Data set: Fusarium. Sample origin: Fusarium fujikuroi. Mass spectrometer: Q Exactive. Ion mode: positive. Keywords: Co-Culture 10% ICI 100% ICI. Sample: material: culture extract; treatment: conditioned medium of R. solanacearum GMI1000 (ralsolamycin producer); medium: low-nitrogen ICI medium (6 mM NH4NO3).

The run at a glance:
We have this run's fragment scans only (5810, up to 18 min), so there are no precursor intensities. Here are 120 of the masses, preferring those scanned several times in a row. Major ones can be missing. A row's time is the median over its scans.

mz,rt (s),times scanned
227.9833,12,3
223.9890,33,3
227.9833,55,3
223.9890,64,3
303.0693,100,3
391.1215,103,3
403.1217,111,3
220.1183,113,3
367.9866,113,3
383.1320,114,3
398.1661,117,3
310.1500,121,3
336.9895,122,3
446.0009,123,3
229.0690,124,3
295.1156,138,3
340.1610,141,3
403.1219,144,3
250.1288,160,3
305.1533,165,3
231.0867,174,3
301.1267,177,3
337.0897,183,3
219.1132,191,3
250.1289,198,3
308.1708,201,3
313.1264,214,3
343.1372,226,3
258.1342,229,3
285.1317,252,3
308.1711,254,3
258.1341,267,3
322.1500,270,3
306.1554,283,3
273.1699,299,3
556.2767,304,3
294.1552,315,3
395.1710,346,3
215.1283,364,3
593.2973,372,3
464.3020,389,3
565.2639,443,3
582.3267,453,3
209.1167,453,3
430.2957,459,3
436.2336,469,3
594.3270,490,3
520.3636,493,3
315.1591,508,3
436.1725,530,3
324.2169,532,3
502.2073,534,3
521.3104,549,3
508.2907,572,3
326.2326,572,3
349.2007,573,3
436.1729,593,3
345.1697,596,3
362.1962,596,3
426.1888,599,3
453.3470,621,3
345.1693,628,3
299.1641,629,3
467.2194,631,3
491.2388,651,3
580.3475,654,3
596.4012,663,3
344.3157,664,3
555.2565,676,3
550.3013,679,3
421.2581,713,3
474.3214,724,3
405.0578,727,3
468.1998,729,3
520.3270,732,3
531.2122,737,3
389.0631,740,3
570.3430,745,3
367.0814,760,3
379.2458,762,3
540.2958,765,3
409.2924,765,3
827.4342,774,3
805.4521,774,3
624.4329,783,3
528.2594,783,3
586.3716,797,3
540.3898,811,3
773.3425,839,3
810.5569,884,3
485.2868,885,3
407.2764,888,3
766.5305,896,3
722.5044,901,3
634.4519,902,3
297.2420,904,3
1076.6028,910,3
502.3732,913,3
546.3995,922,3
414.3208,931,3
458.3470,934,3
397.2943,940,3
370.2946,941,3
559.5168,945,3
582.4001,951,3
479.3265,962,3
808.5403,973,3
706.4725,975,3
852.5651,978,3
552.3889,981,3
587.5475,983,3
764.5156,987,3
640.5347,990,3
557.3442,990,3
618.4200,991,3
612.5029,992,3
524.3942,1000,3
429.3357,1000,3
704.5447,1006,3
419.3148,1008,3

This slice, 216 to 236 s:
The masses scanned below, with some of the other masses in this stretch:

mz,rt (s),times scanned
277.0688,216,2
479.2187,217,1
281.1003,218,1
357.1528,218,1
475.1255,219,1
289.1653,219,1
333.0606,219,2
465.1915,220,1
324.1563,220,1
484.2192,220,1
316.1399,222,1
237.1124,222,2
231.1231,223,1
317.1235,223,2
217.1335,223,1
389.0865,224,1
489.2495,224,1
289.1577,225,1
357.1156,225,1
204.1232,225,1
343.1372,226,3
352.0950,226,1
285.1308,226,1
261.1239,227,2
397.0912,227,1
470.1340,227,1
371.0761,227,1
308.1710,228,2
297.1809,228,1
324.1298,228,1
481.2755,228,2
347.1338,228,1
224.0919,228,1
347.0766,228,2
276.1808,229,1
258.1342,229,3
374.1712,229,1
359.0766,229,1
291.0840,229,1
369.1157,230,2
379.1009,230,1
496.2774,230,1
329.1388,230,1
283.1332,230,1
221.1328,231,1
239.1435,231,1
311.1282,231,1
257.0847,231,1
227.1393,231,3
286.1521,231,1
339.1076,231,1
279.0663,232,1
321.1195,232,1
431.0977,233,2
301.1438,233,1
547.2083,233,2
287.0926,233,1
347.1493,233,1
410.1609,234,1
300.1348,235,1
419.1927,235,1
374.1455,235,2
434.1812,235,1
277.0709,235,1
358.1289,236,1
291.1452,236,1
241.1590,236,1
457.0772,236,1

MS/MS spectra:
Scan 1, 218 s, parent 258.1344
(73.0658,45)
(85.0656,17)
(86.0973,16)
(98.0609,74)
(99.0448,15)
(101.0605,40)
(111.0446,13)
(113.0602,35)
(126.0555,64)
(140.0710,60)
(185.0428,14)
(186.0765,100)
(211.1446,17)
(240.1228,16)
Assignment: Ion formula probably C12H20NO5+. Estimated probability 0.79.
Peaks:
  240.1228 C12H18NO4+ (loss of H2O)
  186.0765 C8H12NO4+ (loss of C4H8O)
  140.0710 C7H10NO2+
  126.0555 C6H8NO2+
  113.0602 C6H9O2+
  111.0446 C6H7O2+
  101.0605 C5H9O2+
  99.0448 C5H7O2+
  98.0609 C5H8NO+
  86.0973 C5H12N+
  85.0656 C5H9O+
  73.0658 C4H9O+

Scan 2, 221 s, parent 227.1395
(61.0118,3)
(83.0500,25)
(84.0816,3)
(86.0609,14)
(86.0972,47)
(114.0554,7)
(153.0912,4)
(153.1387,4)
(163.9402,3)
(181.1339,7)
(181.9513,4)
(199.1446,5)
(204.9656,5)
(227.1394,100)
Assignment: Likely formula C11H18N2O3 ([M+H]+, ion C11H19N2O3+). Estimated probability 0.78.
Peaks:
  227.1394 precursor
  199.1446 C10H19N2O2+ (loss of CO)
  181.1339 C10H17N2O+ (loss of CH2O2)
  153.1387 C9H17N2+ (loss of C2H2O3)
  153.0912 C9H13O2+ (loss of C2H6N2O)
  114.0554 C5H8NO2+
  86.0972 C5H12N+
  86.0609 C4H8NO+
  84.0816 C5H10N+
  83.0500 C5H7O+

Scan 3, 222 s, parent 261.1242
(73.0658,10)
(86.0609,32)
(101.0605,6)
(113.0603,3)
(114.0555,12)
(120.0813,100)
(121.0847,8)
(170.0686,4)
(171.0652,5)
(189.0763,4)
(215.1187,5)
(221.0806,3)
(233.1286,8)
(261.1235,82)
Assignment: Composition C14H17N2O3+; not identified further. Estimated probability 1.00. Class: Carboxylic acids and derivatives.
Peaks:
  261.1235 precursor
  233.1286 C13H17N2O2+ (loss of CO)
  215.1187 C13H15N2O+ (loss of CH2O2)
  120.0813 C8H10N+
  114.0555 C5H8NO2+
  101.0605 C5H9O2+
  86.0609 C4H8NO+
  73.0658 C4H9O+

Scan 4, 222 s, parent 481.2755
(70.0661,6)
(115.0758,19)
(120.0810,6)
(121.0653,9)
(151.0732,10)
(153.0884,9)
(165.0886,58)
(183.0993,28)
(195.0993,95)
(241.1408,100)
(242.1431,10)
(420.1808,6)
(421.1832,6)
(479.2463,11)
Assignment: The ion at 241.1408 would be the monomer if this is a proton-bound dimer. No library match. No formula scored well. By mass alone: 120.0810 C8H10N+, 115.0758 C6H11O2+, 70.0661 C4H8N+.

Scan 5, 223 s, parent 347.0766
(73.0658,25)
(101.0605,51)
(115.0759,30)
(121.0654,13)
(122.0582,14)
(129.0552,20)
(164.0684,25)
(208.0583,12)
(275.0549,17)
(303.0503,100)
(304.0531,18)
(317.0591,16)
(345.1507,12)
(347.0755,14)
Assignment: Ion formula probably C17H15O8+. A better scan would help confirm this. Estimated probability 0.71.
Peaks:
  347.0755 precursor
  303.0503 C15H11O7+ (loss of C2H4O)
  275.0549 C14H11O6+ (loss of C3H4O2)
  129.0552 C6H9O3+
  101.0605 C5H9O2+

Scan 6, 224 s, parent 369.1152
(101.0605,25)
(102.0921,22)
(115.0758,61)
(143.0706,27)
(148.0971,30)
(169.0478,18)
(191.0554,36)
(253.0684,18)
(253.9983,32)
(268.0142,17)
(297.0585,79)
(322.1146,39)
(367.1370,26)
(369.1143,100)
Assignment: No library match. No formula scored well. By mass alone: 148.0971 C6H14NO3+, 115.0758 C6H11O2+, 102.0921 C5H12NO+, 101.0605 C5H9O2+.

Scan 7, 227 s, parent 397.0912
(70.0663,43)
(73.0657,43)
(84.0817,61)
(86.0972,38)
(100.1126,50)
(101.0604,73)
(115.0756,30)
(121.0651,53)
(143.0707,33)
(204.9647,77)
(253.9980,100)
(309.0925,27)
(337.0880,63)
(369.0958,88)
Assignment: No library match. Candidate ion formulas, none certain: C13H21N2O10S+ 0.45. By mass alone: 143.0707 C7H11O3+, 101.0604 C5H9O2+, 100.1126 C6H14N+, 86.0972 C5H12N+, 84.0817 C5H10N+, 73.0657 C4H9O+.

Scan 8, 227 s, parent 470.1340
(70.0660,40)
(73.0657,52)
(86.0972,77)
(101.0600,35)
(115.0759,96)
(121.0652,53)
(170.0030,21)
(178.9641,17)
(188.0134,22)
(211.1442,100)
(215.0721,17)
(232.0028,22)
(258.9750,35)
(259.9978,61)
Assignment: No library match. No formula scored well. By mass alone: 115.0759 C6H11O2+, 86.0972 C5H12N+, 73.0657 C4H9O+, 70.0660 C4H8N+.

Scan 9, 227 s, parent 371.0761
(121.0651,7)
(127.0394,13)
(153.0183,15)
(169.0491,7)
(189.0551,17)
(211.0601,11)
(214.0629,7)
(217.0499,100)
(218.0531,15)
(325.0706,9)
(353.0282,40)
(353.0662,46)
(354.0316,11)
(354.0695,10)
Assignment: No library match. No formula scored well. Neutral losses: H2O to 353.0662. By mass alone: 127.0394 C6H7O3+.

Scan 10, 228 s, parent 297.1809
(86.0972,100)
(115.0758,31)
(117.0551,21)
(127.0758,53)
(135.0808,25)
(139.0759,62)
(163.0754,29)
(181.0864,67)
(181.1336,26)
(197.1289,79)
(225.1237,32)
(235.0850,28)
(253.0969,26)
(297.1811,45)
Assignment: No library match. Candidate ion formulas, none certain: C15H25N2O4+ 0.38. By mass alone: 127.0758 C7H11O2+, 117.0551 C5H9O3+, 115.0758 C6H11O2+, 86.0972 C5H12N+.

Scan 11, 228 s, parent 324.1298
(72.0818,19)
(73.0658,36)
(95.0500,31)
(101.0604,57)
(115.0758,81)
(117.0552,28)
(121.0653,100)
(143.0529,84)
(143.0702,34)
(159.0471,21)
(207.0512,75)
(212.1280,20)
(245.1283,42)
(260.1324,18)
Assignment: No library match. Candidate ion formulas, none certain: C13H26NO4S2+ 0.19. By mass alone: 117.0552 C5H9O3+, 115.0758 C6H11O2+, 101.0604 C5H9O2+, 95.0500 C6H7O+, 73.0658 C4H9O+, 72.0818 C4H10N+.

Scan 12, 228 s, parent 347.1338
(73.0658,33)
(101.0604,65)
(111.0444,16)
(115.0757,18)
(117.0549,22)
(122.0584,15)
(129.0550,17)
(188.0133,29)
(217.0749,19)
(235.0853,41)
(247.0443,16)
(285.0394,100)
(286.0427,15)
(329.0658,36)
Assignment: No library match. No formula scored well. By mass alone: 129.0550 C6H9O3+, 117.0549 C5H9O3+, 115.0757 C6H11O2+, 101.0604 C5H9O2+, 73.0658 C4H9O+.

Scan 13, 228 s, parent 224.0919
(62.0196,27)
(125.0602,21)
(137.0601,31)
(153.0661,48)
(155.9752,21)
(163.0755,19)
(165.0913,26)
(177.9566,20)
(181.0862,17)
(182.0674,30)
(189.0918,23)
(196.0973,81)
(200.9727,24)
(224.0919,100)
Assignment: Likely formula C11H13NO4 ([M+H]+, ion C11H14NO4+). Estimated probability 0.77.
Peaks:
  224.0919 precursor
  196.0973 C10H14NO3+ (loss of CO)
  181.0862 C10H13O3+ (loss of HNCO)
  165.0913 C10H13O2+ (loss of CHNO2)
  163.0755 C10H11O2+ (loss of CH3NO2)
  137.0601 C8H9O2+ (loss of C3H5NO2)
  125.0602 C7H9O2+ (loss of C4H5NO2)

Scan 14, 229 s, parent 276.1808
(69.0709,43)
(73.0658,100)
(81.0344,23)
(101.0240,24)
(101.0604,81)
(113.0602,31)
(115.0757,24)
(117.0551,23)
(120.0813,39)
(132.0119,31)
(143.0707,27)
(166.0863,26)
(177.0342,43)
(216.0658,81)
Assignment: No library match. No formula scored well. By mass alone: 117.0551 C5H9O3+, 113.0602 C6H9O2+, 101.0604 C5H9O2+, 101.0240 C4H5O3+, 73.0658 C4H9O+, 69.0709 C5H9+.

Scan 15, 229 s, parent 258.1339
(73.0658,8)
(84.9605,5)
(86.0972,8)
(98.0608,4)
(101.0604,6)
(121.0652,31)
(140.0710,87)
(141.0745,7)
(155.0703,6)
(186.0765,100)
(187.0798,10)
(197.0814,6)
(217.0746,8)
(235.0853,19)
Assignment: Ion formula probably C12H20NO5+. Estimated probability 0.67.
Peaks:
  197.0814 C10H13O4+ (loss of C2H7NO)
  186.0765 C8H12NO4+ (loss of C4H8O)
  155.0703 C8H11O3+
  140.0710 C7H10NO2+
  101.0604 C5H9O2+
  98.0608 C5H8NO+
  86.0972 C5H12N+
  73.0658 C4H9O+

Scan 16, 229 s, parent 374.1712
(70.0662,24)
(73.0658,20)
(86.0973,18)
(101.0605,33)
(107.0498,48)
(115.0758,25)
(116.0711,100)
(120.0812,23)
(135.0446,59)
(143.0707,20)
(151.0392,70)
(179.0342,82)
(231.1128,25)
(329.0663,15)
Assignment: Ion formula probably C19H24N3O5+. Estimated probability 0.51.
Peaks:
  231.1128 C13H15N2O2+
  179.0342 C9H7O4+
  151.0392 C8H7O3+
  143.0707 C7H11O3+
  135.0446 C8H7O2+
  120.0812 C8H10N+
  116.0711 C5H10NO2+
  115.0758 C6H11O2+
  107.0498 C7H7O+
  101.0605 C5H9O2+
  86.0973 C5H12N+
  73.0658 C4H9O+
  70.0662 C4H8N+

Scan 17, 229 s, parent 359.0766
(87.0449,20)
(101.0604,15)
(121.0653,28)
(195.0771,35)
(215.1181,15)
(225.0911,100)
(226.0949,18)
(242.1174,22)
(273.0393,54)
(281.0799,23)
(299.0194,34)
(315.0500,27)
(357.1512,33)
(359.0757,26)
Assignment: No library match. No formula scored well. By mass alone: 101.0604 C5H9O2+, 87.0449 C4H7O2+.

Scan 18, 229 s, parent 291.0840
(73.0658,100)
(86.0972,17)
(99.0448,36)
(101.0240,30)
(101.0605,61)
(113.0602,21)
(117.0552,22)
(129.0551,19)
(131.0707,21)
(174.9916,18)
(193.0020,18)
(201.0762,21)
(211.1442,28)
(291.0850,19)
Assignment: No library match. No formula scored well. By mass alone: 131.0707 C6H11O3+, 129.0551 C6H9O3+, 117.0552 C5H9O3+, 113.0602 C6H9O2+, 101.0605 C5H9O2+, 101.0240 C4H5O3+, 99.0448 C5H7O2+, 86.0972 C5H12N+, 73.0658 C4H9O+.

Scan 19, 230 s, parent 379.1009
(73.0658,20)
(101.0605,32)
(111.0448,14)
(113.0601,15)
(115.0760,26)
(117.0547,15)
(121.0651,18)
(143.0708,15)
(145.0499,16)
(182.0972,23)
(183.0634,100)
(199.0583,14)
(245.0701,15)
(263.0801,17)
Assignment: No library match. No formula scored well. By mass alone: 143.0708 C7H11O3+, 117.0547 C5H9O3+, 115.0760 C6H11O2+, 113.0601 C6H9O2+, 111.0448 C6H7O2+, 101.0605 C5H9O2+, 73.0658 C4H9O+.

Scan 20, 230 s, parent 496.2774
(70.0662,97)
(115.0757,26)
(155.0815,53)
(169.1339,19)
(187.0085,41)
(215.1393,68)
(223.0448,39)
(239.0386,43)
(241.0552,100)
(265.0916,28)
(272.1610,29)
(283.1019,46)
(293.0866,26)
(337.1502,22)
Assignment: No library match. No formula scored well. By mass alone: 70.0662 C4H8N+.

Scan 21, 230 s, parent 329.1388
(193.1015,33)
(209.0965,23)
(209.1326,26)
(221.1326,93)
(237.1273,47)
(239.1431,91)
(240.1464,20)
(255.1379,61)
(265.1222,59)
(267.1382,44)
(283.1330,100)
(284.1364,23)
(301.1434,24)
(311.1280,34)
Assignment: Composition C19H21O5+; not identified further. Estimated probability 1.00.
Peaks:
  311.1280 C19H19O4+ (loss of H2O)
  301.1434 C18H21O4+ (loss of CO)
  283.1330 C18H19O3+ (loss of CH2O2)
  267.1382 C18H19O2+ (loss of CH2O3)
  265.1222 C18H17O2+ (loss of CH2O2 + H2O)
  255.1379 C17H19O2+ (loss of C2H2O3)
  239.1431 C17H19O+ (loss of C2H2O4)
  237.1273 C17H17O+ (loss of C2H4O4)
  221.1326 C17H17+
  209.1326 C16H17+
  209.0965 C15H13O+
  193.1015 C15H13+

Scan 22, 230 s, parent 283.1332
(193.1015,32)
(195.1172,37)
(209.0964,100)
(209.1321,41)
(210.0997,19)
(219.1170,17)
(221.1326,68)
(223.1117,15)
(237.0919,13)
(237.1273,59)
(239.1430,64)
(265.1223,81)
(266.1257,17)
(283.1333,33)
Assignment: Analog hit: Gibberellic acid | C=C1CC23CC1(O)CCC2C12C=CC(O)C(C)(C(=O)O1)C2C3C(=O)O | [M+H-H2O]+ | delta -46.0055 | -CH2O2. That gives C18H19O3+. The scaffold is a hypothesis.
Peaks:
  283.1333 precursor
  265.1223 C18H17O2+ (loss of H2O)
  239.1430 C17H19O+ (loss of CO2)
  237.1273 C17H17O+ (loss of CH2O2)
  223.1117 C16H15O+ (loss of C2H4O2)
  221.1326 C17H17+ (loss of CH2O3)
  219.1170 C17H15+ (loss of CH2O2 + H2O)
  209.1321 C16H17+ (loss of C2H2O3)
  209.0964 C15H13O+ (loss of C3H6O2)
  195.1172 C15H15+ (loss of C3H4O3)
  193.1015 C15H13+ (loss of C3H6O3)

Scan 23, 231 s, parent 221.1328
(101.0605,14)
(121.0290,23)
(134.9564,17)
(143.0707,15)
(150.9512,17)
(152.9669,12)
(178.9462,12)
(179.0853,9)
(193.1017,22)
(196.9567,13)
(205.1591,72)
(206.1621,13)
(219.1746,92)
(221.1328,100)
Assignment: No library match. No formula scored well. Neutral losses: C2H4 to 193.1017. By mass alone: 101.0605 C5H9O2+.

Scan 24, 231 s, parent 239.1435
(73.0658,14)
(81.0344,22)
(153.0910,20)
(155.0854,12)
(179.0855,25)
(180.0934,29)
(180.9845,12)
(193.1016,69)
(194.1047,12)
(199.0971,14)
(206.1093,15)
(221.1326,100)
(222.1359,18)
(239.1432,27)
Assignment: Ion formula probably C17H19O+. Estimated probability 0.65.
Peaks:
  239.1432 precursor
  221.1326 C17H17+ (loss of H2O)
  206.1093 C16H14+•
  193.1016 C15H13+ (loss of C2H6O)
  180.0934 C14H12+•
  179.0855 C14H11+ (loss of C3H8O)
  155.0854 C12H11+ (loss of C5H8O)
  81.0344 C5H5O+
  73.0658 C4H9O+

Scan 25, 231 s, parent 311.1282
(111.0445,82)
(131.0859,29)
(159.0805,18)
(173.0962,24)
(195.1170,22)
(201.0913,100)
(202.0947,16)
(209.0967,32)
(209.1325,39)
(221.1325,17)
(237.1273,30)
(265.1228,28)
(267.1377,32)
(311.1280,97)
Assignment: Composition C19H19O4+; not identified further. Estimated probability 1.00.
Peaks:
  311.1280 precursor
  267.1377 C18H19O2+ (loss of CO2)
  265.1228 C18H17O2+ (loss of CH2O2)
  237.1273 C17H17O+ (loss of C2H2O3)
  221.1325 C17H17+ (loss of C2H2O4)
  209.1325 C16H17+
  209.0967 C15H13O+
  201.0913 C13H13O2+
  195.1170 C15H15+
  173.0962 C12H13O+
  159.0805 C11H11O+
  131.0859 C10H11+
  111.0445 C6H7O2+

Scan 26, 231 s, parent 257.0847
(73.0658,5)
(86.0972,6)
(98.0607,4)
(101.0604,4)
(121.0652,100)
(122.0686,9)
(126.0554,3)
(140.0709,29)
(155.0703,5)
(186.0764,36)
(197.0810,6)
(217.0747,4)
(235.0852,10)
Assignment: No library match. No formula scored well.

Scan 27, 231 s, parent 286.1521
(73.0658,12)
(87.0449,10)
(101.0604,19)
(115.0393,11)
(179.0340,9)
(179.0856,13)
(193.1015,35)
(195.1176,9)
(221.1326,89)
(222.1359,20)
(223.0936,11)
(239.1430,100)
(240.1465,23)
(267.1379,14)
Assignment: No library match. No formula scored well. By mass alone: 101.0604 C5H9O2+, 87.0449 C4H7O2+, 73.0658 C4H9O+.

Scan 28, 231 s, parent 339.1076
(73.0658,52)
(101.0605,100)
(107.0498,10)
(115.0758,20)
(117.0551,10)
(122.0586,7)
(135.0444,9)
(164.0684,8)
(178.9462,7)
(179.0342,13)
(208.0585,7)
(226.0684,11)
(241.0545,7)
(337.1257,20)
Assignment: Ion formula probably C16H19O8+. Another ion of the same compound would help confirm this. Estimated probability 0.57.
Peaks:
  179.0342 C9H7O4+
  135.0444 C8H7O2+
  117.0551 C5H9O3+
  115.0758 C6H11O2+
  107.0498 C7H7O+
  101.0605 C5H9O2+
  73.0658 C4H9O+

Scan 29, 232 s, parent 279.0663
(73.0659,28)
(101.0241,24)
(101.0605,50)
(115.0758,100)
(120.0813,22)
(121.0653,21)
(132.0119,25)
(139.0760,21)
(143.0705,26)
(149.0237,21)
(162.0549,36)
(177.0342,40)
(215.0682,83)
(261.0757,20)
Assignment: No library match. No formula scored well. By mass alone: 120.0813 C8H10N+, 115.0758 C6H11O2+, 101.0605 C5H9O2+, 101.0241 C4H5O3+, 73.0659 C4H9O+.

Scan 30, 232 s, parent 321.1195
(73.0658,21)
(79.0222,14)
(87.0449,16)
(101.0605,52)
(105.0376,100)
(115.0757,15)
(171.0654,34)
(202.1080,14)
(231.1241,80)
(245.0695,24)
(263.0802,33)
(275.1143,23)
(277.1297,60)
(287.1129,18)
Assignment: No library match. No formula scored well. Neutral losses: CO2 to 277.1297, CH2O2 to 275.1143. By mass alone: 101.0605 C5H9O2+, 87.0449 C4H7O2+, 73.0658 C4H9O+.

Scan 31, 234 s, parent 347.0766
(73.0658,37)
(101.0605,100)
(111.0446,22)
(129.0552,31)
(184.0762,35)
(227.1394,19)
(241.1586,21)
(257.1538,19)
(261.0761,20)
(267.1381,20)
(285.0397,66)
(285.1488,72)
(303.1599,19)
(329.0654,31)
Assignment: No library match. No formula scored well. Neutral losses: C3H2O3 to 261.0761. By mass alone: 129.0552 C6H9O3+, 111.0446 C6H7O2+, 101.0605 C5H9O2+, 73.0658 C4H9O+.

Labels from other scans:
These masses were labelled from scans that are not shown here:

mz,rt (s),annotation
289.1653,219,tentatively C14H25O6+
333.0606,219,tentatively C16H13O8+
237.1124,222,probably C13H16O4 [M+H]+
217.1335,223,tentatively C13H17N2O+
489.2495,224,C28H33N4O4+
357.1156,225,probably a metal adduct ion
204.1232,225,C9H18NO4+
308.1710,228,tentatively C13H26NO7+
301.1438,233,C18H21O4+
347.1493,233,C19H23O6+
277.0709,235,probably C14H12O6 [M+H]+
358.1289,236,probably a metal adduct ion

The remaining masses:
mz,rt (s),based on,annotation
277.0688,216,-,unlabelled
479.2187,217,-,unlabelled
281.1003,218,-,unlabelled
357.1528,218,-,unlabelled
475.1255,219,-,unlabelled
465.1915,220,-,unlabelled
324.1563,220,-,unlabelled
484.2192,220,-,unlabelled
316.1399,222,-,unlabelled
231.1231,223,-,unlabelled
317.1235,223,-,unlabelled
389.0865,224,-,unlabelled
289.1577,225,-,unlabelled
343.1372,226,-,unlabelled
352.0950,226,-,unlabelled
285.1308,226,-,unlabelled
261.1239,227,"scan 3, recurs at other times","C14H17N2O3+ (perhaps background, or a peak's tail)"
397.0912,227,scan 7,unlabelled
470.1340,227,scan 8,unlabelled
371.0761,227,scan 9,unlabelled
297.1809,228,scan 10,unlabelled
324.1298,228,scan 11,unlabelled
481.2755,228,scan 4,unlabelled
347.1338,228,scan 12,unlabelled
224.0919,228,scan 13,probably C11H13NO4 [M+H]+
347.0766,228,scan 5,tentatively C17H15O8+
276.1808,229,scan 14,unlabelled
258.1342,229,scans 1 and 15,tentatively C12H20NO5+
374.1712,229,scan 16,tentatively C19H24N3O5+
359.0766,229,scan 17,unlabelled
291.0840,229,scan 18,unlabelled
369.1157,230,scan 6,unlabelled
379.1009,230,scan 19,unlabelled
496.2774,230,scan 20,unlabelled
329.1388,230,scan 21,C19H21O5+
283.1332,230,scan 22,C18H19O3+
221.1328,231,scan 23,unlabelled
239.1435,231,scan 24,tentatively C17H19O+
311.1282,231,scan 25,C19H19O4+
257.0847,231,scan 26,unlabelled
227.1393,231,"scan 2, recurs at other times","probably C11H18N2O3 [M+H]+ (perhaps background, or a peak's tail)"
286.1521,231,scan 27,unlabelled
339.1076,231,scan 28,tentatively C16H19O8+
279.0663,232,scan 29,unlabelled
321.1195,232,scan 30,unlabelled
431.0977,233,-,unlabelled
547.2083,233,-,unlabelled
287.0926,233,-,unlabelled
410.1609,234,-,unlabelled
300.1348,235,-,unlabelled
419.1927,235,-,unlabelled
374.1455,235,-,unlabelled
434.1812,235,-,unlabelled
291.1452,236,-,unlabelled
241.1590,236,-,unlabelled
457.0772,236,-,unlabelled